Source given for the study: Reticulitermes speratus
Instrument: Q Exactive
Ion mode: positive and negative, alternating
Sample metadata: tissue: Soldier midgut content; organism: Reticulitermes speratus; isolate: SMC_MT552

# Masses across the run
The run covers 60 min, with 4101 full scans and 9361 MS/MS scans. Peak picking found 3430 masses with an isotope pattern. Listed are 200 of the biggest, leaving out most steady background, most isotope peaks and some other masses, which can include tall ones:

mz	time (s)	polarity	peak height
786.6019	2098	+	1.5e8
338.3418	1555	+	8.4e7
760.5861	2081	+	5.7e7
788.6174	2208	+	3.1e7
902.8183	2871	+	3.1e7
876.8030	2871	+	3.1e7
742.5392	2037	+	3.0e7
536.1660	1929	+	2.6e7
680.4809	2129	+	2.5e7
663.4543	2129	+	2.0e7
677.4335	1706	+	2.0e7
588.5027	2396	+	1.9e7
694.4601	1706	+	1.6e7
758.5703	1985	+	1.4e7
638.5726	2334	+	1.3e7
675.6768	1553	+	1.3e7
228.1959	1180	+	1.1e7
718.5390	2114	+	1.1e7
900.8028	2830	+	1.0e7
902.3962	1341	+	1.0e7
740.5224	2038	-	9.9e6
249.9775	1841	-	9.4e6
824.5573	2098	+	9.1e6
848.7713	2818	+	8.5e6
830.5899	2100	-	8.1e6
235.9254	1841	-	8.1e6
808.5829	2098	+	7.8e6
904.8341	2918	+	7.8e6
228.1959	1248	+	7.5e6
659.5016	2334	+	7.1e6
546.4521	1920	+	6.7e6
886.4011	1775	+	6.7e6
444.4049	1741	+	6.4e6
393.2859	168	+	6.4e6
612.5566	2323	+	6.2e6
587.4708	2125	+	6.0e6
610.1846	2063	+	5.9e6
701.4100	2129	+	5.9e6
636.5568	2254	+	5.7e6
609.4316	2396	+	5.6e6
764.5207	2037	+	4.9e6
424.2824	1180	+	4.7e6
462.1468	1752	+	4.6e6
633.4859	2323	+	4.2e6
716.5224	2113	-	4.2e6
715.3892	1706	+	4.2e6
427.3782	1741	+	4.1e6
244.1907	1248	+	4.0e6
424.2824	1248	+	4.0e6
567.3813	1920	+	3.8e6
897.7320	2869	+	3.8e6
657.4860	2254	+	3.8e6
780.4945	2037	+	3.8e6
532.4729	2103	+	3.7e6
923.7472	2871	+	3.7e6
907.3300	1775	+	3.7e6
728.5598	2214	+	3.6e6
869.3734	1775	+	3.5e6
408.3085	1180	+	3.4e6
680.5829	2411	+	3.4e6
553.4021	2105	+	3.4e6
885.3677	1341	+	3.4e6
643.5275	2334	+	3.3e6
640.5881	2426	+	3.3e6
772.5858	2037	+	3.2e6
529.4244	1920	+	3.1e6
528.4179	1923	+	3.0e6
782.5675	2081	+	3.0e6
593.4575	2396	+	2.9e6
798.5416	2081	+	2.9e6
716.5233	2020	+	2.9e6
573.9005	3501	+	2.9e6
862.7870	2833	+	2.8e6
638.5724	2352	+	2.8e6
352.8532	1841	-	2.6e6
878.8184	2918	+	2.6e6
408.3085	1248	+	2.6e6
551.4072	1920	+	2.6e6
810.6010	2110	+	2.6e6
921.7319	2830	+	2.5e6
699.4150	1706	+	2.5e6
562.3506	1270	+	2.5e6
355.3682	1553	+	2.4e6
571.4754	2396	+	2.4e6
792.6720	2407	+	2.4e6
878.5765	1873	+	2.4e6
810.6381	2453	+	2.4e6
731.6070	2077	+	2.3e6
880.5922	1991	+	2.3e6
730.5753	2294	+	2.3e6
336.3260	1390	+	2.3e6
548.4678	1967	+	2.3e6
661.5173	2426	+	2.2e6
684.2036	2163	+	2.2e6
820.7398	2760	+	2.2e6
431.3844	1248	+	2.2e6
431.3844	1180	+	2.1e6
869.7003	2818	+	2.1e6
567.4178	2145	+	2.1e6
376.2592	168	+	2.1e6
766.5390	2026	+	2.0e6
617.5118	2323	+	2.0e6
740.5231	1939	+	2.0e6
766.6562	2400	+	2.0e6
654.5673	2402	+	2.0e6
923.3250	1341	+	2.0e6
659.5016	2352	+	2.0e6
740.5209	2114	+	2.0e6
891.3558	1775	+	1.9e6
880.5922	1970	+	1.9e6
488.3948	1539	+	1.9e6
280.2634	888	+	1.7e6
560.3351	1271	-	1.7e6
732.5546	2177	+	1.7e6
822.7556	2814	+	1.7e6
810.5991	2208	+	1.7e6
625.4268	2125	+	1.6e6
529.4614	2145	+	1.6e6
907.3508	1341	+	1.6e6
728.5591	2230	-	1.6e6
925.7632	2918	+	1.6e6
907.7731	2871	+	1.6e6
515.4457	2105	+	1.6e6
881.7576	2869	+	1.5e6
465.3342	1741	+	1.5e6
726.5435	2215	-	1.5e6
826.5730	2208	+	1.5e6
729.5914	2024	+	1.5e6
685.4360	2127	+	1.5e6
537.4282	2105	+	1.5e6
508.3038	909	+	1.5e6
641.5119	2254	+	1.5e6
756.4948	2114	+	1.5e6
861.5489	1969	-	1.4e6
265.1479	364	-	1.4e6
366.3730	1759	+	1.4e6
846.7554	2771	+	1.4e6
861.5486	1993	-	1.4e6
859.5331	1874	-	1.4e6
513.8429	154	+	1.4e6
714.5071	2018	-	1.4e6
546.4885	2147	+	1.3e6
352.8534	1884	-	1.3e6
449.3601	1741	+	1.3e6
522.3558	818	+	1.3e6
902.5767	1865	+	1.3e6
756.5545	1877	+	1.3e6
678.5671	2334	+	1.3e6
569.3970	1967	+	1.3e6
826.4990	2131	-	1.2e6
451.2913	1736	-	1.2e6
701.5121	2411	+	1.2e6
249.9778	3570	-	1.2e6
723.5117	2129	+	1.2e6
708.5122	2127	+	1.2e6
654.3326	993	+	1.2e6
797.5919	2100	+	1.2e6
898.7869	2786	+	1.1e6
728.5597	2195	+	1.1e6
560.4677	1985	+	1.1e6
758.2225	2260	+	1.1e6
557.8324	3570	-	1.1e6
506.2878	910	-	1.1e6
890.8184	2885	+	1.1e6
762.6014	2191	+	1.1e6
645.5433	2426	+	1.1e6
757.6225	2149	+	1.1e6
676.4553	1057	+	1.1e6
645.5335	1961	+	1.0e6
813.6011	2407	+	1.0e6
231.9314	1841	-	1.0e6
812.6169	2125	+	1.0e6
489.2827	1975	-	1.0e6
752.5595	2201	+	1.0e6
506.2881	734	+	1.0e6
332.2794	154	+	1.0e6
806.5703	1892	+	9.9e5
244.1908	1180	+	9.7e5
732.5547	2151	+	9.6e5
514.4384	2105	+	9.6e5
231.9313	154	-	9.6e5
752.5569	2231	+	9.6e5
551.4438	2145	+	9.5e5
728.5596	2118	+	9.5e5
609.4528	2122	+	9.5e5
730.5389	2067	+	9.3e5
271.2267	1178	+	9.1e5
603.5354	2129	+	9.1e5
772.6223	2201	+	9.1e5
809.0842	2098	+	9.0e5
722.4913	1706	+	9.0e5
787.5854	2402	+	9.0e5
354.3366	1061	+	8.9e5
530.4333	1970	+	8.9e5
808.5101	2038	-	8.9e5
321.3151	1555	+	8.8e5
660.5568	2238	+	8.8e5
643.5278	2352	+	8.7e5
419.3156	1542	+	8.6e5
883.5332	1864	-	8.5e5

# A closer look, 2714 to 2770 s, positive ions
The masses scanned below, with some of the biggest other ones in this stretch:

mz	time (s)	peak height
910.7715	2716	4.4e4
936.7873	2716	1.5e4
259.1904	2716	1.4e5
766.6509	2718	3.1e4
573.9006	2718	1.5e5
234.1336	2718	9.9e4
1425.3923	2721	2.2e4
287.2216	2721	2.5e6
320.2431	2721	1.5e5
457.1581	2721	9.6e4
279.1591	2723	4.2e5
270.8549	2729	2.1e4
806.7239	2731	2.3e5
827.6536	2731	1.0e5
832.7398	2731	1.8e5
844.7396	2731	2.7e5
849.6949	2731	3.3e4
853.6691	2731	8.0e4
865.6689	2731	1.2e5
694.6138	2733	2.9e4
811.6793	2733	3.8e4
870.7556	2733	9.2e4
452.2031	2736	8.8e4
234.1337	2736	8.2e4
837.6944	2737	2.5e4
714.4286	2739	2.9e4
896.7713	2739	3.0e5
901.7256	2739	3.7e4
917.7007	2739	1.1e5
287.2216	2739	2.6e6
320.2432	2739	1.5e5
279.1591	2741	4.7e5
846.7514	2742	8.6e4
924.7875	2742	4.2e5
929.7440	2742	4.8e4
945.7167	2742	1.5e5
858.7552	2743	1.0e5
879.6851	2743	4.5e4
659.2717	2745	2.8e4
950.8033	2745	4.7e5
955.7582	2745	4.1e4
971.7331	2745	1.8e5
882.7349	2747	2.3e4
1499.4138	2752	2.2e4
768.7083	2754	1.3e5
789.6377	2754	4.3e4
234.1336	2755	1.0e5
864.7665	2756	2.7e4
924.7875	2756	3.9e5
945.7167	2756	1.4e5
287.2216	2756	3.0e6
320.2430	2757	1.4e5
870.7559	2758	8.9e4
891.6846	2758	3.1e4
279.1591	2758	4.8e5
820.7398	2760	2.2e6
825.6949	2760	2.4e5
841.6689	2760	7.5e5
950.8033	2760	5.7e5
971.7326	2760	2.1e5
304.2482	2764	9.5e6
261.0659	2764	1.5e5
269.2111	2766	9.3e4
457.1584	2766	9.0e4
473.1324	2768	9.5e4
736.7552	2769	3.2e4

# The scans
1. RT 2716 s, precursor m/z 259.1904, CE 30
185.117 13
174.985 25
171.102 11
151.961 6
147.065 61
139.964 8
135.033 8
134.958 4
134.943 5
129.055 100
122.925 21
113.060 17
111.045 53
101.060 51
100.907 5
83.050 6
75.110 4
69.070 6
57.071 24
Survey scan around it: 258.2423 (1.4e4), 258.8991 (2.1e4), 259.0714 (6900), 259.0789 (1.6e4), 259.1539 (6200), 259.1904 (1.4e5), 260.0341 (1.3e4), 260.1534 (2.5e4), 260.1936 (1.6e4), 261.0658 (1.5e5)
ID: Formula C14H26O4, ion [M+H]+. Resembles dibutyladipate (CCCCOC(=O)CCCCC(=O)OCCCC) but not peak for peak; possibly an isomer.
Peak assignments:
  83.050 = C5H7O+
  101.060 = C5H9O2+
  111.045 = C6H7O2+
  129.055 = C6H9O3+
  147.065 = C6H11O4+
  185.117 = C10H17O3+ (C4H10O lost)

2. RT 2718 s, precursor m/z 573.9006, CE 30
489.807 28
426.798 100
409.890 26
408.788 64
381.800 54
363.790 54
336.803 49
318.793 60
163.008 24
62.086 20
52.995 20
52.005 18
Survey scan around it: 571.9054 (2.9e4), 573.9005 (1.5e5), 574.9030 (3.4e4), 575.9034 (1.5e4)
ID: Likely inorganic or metal-containing ion.

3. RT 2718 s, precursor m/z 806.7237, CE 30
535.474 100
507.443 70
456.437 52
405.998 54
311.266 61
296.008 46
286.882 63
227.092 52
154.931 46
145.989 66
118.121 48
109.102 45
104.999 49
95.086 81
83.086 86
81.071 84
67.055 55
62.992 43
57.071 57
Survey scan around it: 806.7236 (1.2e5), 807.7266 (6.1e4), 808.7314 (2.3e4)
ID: Tentative composition C50H96NO6+.
Peak assignments:
  57.071 = C4H9+
  67.055 = C5H7+
  81.071 = C6H9+
  83.086 = C6H11+
  95.086 = C7H11+
  109.102 = C8H13+
  227.092 = C11H15O5+
  507.443 = C32H59O4+
  535.474 = C34H63O4+

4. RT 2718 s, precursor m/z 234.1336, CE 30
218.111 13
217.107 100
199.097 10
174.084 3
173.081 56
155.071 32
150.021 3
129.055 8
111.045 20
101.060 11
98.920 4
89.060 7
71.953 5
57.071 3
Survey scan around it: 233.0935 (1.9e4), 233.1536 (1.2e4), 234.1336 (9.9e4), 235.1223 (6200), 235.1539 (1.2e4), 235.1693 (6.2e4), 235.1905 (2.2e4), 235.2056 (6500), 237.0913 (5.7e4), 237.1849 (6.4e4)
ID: Ion formula C10H20NO5+; adduct and structure open.
Peak assignments:
  89.060 = C4H9O2+
  101.060 = C5H9O2+
  111.045 = C6H7O2+
  129.055 = C6H9O3+
  155.071 = C8H11O3+
  173.081 = C8H13O4+ (C2H7NO lost)
  199.097 = C10H15O4+ (H2O + NH3 lost)
  217.107 = C10H17O5+ (NH3 lost)

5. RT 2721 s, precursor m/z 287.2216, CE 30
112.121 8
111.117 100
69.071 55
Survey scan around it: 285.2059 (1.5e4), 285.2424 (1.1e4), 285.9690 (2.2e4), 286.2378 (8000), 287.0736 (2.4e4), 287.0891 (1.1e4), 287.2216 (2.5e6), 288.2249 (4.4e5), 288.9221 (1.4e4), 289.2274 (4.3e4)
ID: [M+H]+ of 2,2,4-Trimethyl-1,3-pentadienol diisobutyrate (C16H30O4); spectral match. CC(C)C(=O)OCC(C)(C)C(OC(=O)C(C)C)C(C)C Stereochemistry is not determined.
Peak assignments:
  69.071 = C5H9+
  111.117 = C8H15+

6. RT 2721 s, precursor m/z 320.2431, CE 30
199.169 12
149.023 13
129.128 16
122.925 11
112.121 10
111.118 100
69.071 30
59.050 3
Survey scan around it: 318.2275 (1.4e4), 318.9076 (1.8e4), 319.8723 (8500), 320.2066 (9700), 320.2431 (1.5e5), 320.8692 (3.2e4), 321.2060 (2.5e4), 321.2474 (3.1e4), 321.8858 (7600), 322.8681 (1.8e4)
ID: Ion C16H34NO5+, likely [M+NH4]+ of C16H30O5; structure open.
Peak assignments:
  69.071 = C5H9+
  111.118 = C8H15+
  129.128 = C8H17O+
  199.169 = C12H23O2+

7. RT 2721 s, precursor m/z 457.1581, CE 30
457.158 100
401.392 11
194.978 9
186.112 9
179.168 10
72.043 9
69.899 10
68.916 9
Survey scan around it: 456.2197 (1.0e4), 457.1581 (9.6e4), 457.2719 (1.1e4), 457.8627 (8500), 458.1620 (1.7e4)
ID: Ion formula C21H26N2NaO8+; adduct and structure open. This ion alone may not settle the call.

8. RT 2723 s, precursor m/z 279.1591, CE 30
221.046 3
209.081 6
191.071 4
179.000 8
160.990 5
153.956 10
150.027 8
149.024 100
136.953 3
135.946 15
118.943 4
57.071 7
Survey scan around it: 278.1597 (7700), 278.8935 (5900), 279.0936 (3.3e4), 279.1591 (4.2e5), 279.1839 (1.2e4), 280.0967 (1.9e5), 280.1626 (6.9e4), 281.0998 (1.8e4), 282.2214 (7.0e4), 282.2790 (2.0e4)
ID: Ion C16H23O4+, likely [M+H]+ of C16H22O4; structure open.
Peak assignments:
  57.071 = C4H9+
  149.024 = C8H5O3+
  191.071 = C11H11O3+ (C5H12O lost)
  209.081 = C11H13O4+ (C5H10 lost)

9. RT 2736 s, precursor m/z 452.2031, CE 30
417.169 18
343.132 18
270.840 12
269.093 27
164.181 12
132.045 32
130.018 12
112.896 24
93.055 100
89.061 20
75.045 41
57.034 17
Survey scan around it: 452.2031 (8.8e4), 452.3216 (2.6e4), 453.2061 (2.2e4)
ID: Ion C21H30N3O8+, likely [M+NH4]+ of C21H26N2O8; structure open. Class: Benzene and substituted derivatives.
Peak assignments:
  57.034 = C3H5O+
  75.045 = C3H7O2+
  89.061 = C4H9O2+
  93.055 = C3H9O3+
  132.045 = C8H6NO+
Ranked candidates for C21H26N2O8 [M+NH4]+:
  O=C(Nc1ccc(Cc2ccc(NC(=O)OCC(O)CO)cc2)cc1)OCC(O)CO (in silico) (0.21)
  O=C(Nc1ccc(Cc2ccc(NC(=O)OC(CO)CO)cc2)cc1)OC(CO)CO (0.06)
  something else (0.73)

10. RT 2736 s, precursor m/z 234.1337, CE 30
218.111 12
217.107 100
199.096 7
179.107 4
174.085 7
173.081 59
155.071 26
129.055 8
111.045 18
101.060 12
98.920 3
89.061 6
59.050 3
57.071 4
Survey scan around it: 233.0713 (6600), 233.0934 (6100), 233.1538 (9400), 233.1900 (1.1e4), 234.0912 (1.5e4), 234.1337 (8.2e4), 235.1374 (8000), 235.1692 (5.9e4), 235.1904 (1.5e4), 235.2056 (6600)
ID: Ion formula C10H20NO5+; adduct and structure open.
Peak assignments:
  57.071 = C4H9+
  89.061 = C4H9O2+
  101.060 = C5H9O2+
  111.045 = C6H7O2+
  129.055 = C6H9O3+
  155.071 = C8H11O3+
  173.081 = C8H13O4+ (C2H7NO lost)
  199.096 = C10H15O4+ (H2O + NH3 lost)
  217.107 = C10H17O5+ (NH3 lost)

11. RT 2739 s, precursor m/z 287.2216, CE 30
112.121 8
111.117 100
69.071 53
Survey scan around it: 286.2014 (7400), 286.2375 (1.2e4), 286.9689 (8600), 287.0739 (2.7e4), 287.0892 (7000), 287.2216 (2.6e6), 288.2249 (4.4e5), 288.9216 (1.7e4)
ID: C16H30O4, seen as [M+H]+. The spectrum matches 2,2,4-Trimethyl-1,3-pentadienol diisobutyrate, CC(C)C(=O)OCC(C)(C)C(OC(=O)C(C)C)C(C)C (MSI level 2). Stereochemistry is not determined.
Peak assignments:
  69.071 = C5H9+
  111.117 = C8H15+

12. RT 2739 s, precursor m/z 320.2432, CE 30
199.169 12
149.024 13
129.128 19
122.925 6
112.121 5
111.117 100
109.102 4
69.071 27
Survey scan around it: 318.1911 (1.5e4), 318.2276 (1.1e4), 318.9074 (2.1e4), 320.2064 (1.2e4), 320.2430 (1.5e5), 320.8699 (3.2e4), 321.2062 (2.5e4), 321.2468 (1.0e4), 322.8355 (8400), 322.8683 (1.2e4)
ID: Ion C16H34NO5+, likely [M+NH4]+ of C16H30O5; structure open.
Peak assignments:
  69.071 = C5H9+
  111.117 = C8H15+
  129.128 = C8H17O+
  199.169 = C12H23O2+

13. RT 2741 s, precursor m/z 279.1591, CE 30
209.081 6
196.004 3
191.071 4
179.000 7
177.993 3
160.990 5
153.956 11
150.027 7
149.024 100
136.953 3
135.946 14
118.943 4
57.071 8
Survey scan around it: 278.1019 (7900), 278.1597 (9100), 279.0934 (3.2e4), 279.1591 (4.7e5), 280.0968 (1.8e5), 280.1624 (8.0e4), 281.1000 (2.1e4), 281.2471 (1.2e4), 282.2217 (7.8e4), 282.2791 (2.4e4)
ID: Ion C16H23O4+, likely [M+H]+ of C16H22O4; structure open.
Peak assignments:
  57.071 = C4H9+
  149.024 = C8H5O3+
  209.081 = C11H13O4+ (C5H10 lost)

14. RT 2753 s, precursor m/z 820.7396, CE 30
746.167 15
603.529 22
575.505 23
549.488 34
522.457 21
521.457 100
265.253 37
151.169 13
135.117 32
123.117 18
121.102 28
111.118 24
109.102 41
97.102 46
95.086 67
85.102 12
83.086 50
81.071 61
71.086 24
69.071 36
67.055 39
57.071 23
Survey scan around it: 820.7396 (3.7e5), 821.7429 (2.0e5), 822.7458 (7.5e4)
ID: triacylglycerol; TG 48:2; C51H94O6; [M+NH4]+. Only the total of carbons and double bonds is known.
Peak assignments:
  57.071 = C4H9+
  67.055 = C5H7+
  69.071 = C5H9+
  71.086 = C5H11+
  81.071 = C6H9+
  83.086 = C6H11+
  85.102 = C6H13+
  95.086 = C7H11+
  97.102 = C7H13+
  109.102 = C8H13+
  111.118 = C8H15+
  121.102 = C9H13+
  123.117 = C9H15+
  135.117 = C10H15+
  265.253 = C18H33O+
  521.457 = C33H61O4+
  549.488 = C35H65O4+
  575.505 = C37H67O4+

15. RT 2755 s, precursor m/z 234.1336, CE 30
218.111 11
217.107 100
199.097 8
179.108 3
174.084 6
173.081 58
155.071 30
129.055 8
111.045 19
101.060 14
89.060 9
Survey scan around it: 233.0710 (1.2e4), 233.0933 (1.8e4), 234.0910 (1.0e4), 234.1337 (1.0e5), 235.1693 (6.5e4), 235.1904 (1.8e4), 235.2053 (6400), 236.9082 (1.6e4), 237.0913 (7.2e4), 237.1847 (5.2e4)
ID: Ion formula C10H20NO5+; adduct and structure open.
Peak assignments:
  89.060 = C4H9O2+
  101.060 = C5H9O2+
  111.045 = C6H7O2+
  129.055 = C6H9O3+
  155.071 = C8H11O3+
  173.081 = C8H13O4+ (C2H7NO lost)
  199.097 = C10H15O4+ (H2O + NH3 lost)
  217.107 = C10H17O5+ (NH3 lost)

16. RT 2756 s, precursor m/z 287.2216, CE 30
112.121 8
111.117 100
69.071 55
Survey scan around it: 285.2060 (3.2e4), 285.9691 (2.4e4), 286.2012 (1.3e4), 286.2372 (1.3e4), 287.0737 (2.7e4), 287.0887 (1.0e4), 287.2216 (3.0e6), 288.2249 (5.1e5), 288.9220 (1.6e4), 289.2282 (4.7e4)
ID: C16H30O4, seen as [M+H]+. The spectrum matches 2,2,4-Trimethyl-1,3-pentadienol diisobutyrate, CC(C)C(=O)OCC(C)(C)C(OC(=O)C(C)C)C(C)C (MSI level 2).
Peak assignments:
  69.071 = C5H9+
  111.117 = C8H15+

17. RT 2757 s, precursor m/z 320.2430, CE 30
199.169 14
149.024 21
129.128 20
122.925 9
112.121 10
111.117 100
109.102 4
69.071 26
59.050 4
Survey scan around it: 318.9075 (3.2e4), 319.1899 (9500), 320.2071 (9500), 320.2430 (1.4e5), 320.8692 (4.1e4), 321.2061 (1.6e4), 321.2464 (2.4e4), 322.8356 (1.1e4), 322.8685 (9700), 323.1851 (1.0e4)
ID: Ion C16H34NO5+, likely [M+NH4]+ of C16H30O5; structure open.
Peak assignments:
  69.071 = C5H9+
  111.117 = C8H15+
  129.128 = C8H17O+
  199.169 = C12H23O2+

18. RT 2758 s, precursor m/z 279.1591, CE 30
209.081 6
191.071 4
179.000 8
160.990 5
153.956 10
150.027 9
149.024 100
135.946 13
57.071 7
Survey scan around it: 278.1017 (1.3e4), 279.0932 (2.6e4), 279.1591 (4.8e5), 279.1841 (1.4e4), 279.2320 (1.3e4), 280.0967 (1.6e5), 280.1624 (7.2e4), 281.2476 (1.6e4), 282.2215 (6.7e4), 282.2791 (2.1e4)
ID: Ion C16H23O4+, likely [M+H]+ of C16H22O4; structure open.
Peak assignments:
  57.071 = C4H9+
  149.024 = C8H5O3+
  191.071 = C11H11O3+ (C5H12O lost)
  209.081 = C11H13O4+ (C5H10 lost)

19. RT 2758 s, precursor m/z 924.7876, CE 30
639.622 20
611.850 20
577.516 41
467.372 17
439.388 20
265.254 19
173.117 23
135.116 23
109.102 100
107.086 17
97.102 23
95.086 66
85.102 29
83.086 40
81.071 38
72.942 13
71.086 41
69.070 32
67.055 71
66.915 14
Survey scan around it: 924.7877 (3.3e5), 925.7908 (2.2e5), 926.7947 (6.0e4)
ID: Unknown.

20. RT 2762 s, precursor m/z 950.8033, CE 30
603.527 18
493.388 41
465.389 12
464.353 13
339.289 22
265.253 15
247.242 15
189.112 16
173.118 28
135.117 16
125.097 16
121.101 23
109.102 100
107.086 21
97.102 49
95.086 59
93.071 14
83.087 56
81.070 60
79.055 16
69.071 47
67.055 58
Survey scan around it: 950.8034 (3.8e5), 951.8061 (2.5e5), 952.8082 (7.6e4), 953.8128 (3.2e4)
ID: No annotation.

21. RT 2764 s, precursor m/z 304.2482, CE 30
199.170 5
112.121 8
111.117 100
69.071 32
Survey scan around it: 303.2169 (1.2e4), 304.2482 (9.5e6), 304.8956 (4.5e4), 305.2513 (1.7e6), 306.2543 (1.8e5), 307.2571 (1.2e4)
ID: Likely 2,2,4-Trimethyl-1,3-pentadienol diisobutyrate, CC(C)C(=O)OCC(C)(C)C(OC(=O)C(C)C)C(C)C (C16H30O4, [M+NH4]+). Class: Carboxylic acids and derivatives.
Peak assignments:
  69.071 = C5H9+
  111.117 = C8H15+
  199.170 = C12H23O2+
Ranked candidates for C16H30O4 [M+NH4]+:
  2,2,4-Trimethyl-1,3-pentadienol diisobutyrate, CC(C)C(=O)OCC(C)(C)C(OC(=O)C(C)C)C(C)C (0.87)
  (3-butanoyloxy-2,2,4-trimethylpentyl) butanoate, CCCC(=O)OCC(C)(C)C(OC(=O)CCC)C(C)C (0.04)
  something else (0.09)

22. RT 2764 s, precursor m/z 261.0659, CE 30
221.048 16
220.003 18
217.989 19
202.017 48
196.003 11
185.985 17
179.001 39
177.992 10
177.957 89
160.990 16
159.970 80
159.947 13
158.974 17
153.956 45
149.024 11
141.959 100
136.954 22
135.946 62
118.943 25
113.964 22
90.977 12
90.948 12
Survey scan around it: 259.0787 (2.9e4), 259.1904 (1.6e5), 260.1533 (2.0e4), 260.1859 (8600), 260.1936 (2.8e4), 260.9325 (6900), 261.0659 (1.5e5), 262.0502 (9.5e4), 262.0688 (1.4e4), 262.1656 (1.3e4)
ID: Reads as iron adduct ion (FeC9H19NO4+).

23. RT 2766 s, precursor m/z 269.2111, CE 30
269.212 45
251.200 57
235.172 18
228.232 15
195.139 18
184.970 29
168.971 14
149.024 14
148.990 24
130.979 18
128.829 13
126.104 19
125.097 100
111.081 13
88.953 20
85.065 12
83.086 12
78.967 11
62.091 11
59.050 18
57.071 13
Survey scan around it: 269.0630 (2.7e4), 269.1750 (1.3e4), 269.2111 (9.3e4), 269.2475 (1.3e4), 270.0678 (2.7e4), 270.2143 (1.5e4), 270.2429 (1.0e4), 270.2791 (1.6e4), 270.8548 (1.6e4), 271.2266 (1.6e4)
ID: [M+H-H2O]+ of C16H30O4; best candidate, uncertain: 2,2,4-Trimethyl-1,3-pentadienol diisobutyrate, CC(C)C(=O)OCC(C)(C)C(OC(=O)C(C)C)C(C)C. This ion alone may not settle the call.
Peak assignments:
  57.071 = C4H9+
  59.050 = C3H7O+
  83.086 = C6H11+
  85.065 = C5H9O+
  111.081 = C7H11O+
  125.097 = C8H13O+
  195.139 = C12H19O2+ (C4H10O lost)
  251.200 = C16H27O2+ (H2O lost)
  269.212 = C16H29O3+ precursor

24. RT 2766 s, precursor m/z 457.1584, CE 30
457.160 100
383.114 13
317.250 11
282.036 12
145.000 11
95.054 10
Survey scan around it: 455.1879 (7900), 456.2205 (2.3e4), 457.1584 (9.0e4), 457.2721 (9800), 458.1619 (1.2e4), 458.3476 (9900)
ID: Tentative composition C21H26N2NaO8+. This ion alone may not settle the call.

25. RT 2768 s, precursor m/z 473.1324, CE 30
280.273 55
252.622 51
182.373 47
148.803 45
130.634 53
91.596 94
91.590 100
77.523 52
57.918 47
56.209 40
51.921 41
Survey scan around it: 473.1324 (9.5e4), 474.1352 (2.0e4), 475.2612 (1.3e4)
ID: Ion formula C21H26KN2O8+; adduct and structure open. This ion alone may not settle the call. Some main peaks are unassigned, so the spectrum may be mixed.

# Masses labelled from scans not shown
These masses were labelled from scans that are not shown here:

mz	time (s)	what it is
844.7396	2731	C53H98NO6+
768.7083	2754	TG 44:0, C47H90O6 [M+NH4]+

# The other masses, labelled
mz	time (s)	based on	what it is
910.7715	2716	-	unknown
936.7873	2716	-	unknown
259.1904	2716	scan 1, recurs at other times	tentatively dibutyladipate or an isomer, C14H26O4 [M+H]+, usually a lab contaminant (perhaps background, or a peak's tail)
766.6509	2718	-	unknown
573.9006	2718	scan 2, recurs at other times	probably an inorganic or metal-containing ion (perhaps background, or a peak's tail)
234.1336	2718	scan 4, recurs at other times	C10H20NO5+ (perhaps background, or a peak's tail)
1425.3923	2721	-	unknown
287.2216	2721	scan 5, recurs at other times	putatively 2,2,4-Trimethyl-1,3-pentadienol diisobutyrate, C16H30O4 [M+H]+, usually a lab contaminant (perhaps background, or a peak's tail)
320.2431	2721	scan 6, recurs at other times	probably C16H30O5 [M+NH4]+ (perhaps background, or a peak's tail)
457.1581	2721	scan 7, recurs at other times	probably C21H26N2NaO8+ (perhaps background, or a peak's tail)
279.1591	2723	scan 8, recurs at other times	probably C16H22O4 [M+H]+ (perhaps background, or a peak's tail)
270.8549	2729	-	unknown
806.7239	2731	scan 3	tentatively C50H96NO6+, which with 811.6793 and 827.6536 fits [M+NH4]+ of C50H92O6
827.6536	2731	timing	probably [M+K]+ of the molecule that gives 806.7239 (tentatively C50H92O6)
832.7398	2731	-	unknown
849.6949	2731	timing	probably [M+Na]+ of the molecule that gives 844.7396 (C53H94O6)
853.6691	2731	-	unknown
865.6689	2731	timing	probably [M+K]+ of the molecule that gives 844.7396 (C53H94O6)
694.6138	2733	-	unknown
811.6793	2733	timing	probably [M+Na]+ of the molecule that gives 806.7239 (tentatively C50H92O6)
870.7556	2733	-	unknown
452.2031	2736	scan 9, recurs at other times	probably C21H26N2O8 [M+NH4]+ (perhaps background, or a peak's tail)
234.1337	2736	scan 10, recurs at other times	C10H20NO5+ (perhaps background, or a peak's tail)
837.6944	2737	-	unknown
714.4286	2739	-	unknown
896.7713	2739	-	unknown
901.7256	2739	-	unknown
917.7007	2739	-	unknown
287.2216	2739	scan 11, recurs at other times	putatively 2,2,4-Trimethyl-1,3-pentadienol diisobutyrate, C16H30O4 [M+H]+, usually a lab contaminant (perhaps background, or a peak's tail)
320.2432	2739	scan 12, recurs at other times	probably C16H30O5 [M+NH4]+ (perhaps background, or a peak's tail)
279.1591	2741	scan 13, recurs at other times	probably C16H22O4 [M+H]+ (perhaps background, or a peak's tail)
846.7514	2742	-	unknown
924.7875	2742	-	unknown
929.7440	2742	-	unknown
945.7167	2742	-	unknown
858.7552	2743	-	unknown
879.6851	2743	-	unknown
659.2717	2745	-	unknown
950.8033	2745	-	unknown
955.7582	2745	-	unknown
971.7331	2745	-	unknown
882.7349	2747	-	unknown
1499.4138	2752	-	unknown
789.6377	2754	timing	probably [M+K]+ of the molecule that gives 768.7083 (TG 44:0)
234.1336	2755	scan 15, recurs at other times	C10H20NO5+ (perhaps background, or a peak's tail)
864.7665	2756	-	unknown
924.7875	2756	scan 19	unknown
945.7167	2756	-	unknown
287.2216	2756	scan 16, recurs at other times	putatively 2,2,4-Trimethyl-1,3-pentadienol diisobutyrate, C16H30O4 [M+H]+, usually a lab contaminant (perhaps background, or a peak's tail)
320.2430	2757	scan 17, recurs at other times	probably C16H30O5 [M+NH4]+ (perhaps background, or a peak's tail)
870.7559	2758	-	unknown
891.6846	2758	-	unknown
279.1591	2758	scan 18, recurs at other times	probably C16H22O4 [M+H]+ (perhaps background, or a peak's tail)
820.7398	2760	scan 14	TG 48:2, C51H94O6 [M+NH4]+
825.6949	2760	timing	probably [M+Na]+ of the molecule that gives 820.7398 (TG 48:2)
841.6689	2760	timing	probably [M+K]+ of the molecule that gives 820.7398 (TG 48:2)
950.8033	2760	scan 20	unknown
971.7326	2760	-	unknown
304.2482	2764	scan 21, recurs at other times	likely 2,2,4-Trimethyl-1,3-pentadienol diisobutyrate, C16H30O4 [M+NH4]+, usually a lab contaminant (perhaps background, or a peak's tail)
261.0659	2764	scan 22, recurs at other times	probably an iron adduct ion (perhaps background, or a peak's tail)
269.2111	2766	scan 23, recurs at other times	tentatively 2,2,4-Trimethyl-1,3-pentadienol diisobutyrate, C16H30O4 [M+H-H2O]+, usually a lab contaminant (perhaps background, or a peak's tail)
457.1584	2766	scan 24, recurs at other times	tentatively C21H26N2NaO8+ (perhaps background, or a peak's tail)
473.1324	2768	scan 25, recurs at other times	probably C21H26KN2O8+ (the spectrum may be mixed) (perhaps background, or a peak's tail)
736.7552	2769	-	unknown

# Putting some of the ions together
- At 2731 s, 3 masses probably come from one molecule, C50H92O6: 806.7239 [M+NH4]+, 811.6793 [M+Na]+ and 827.6536 [M+K]+.
- At 2731 s, 3 masses probably come from one molecule, C53H94O6: 844.7396 [M+NH4]+, 849.6949 [M+Na]+ and 865.6689 [M+K]+.
- At 2754 s, 2 masses probably come from one molecule, TG 44:0 (C47H90O6): 768.7083 [M+NH4]+ and 789.6377 [M+K]+.
- At 2760 s, 3 masses probably come from one molecule, TG 48:2 (C51H94O6): 820.7398 [M+NH4]+, 825.6949 [M+Na]+ and 841.6689 [M+K]+.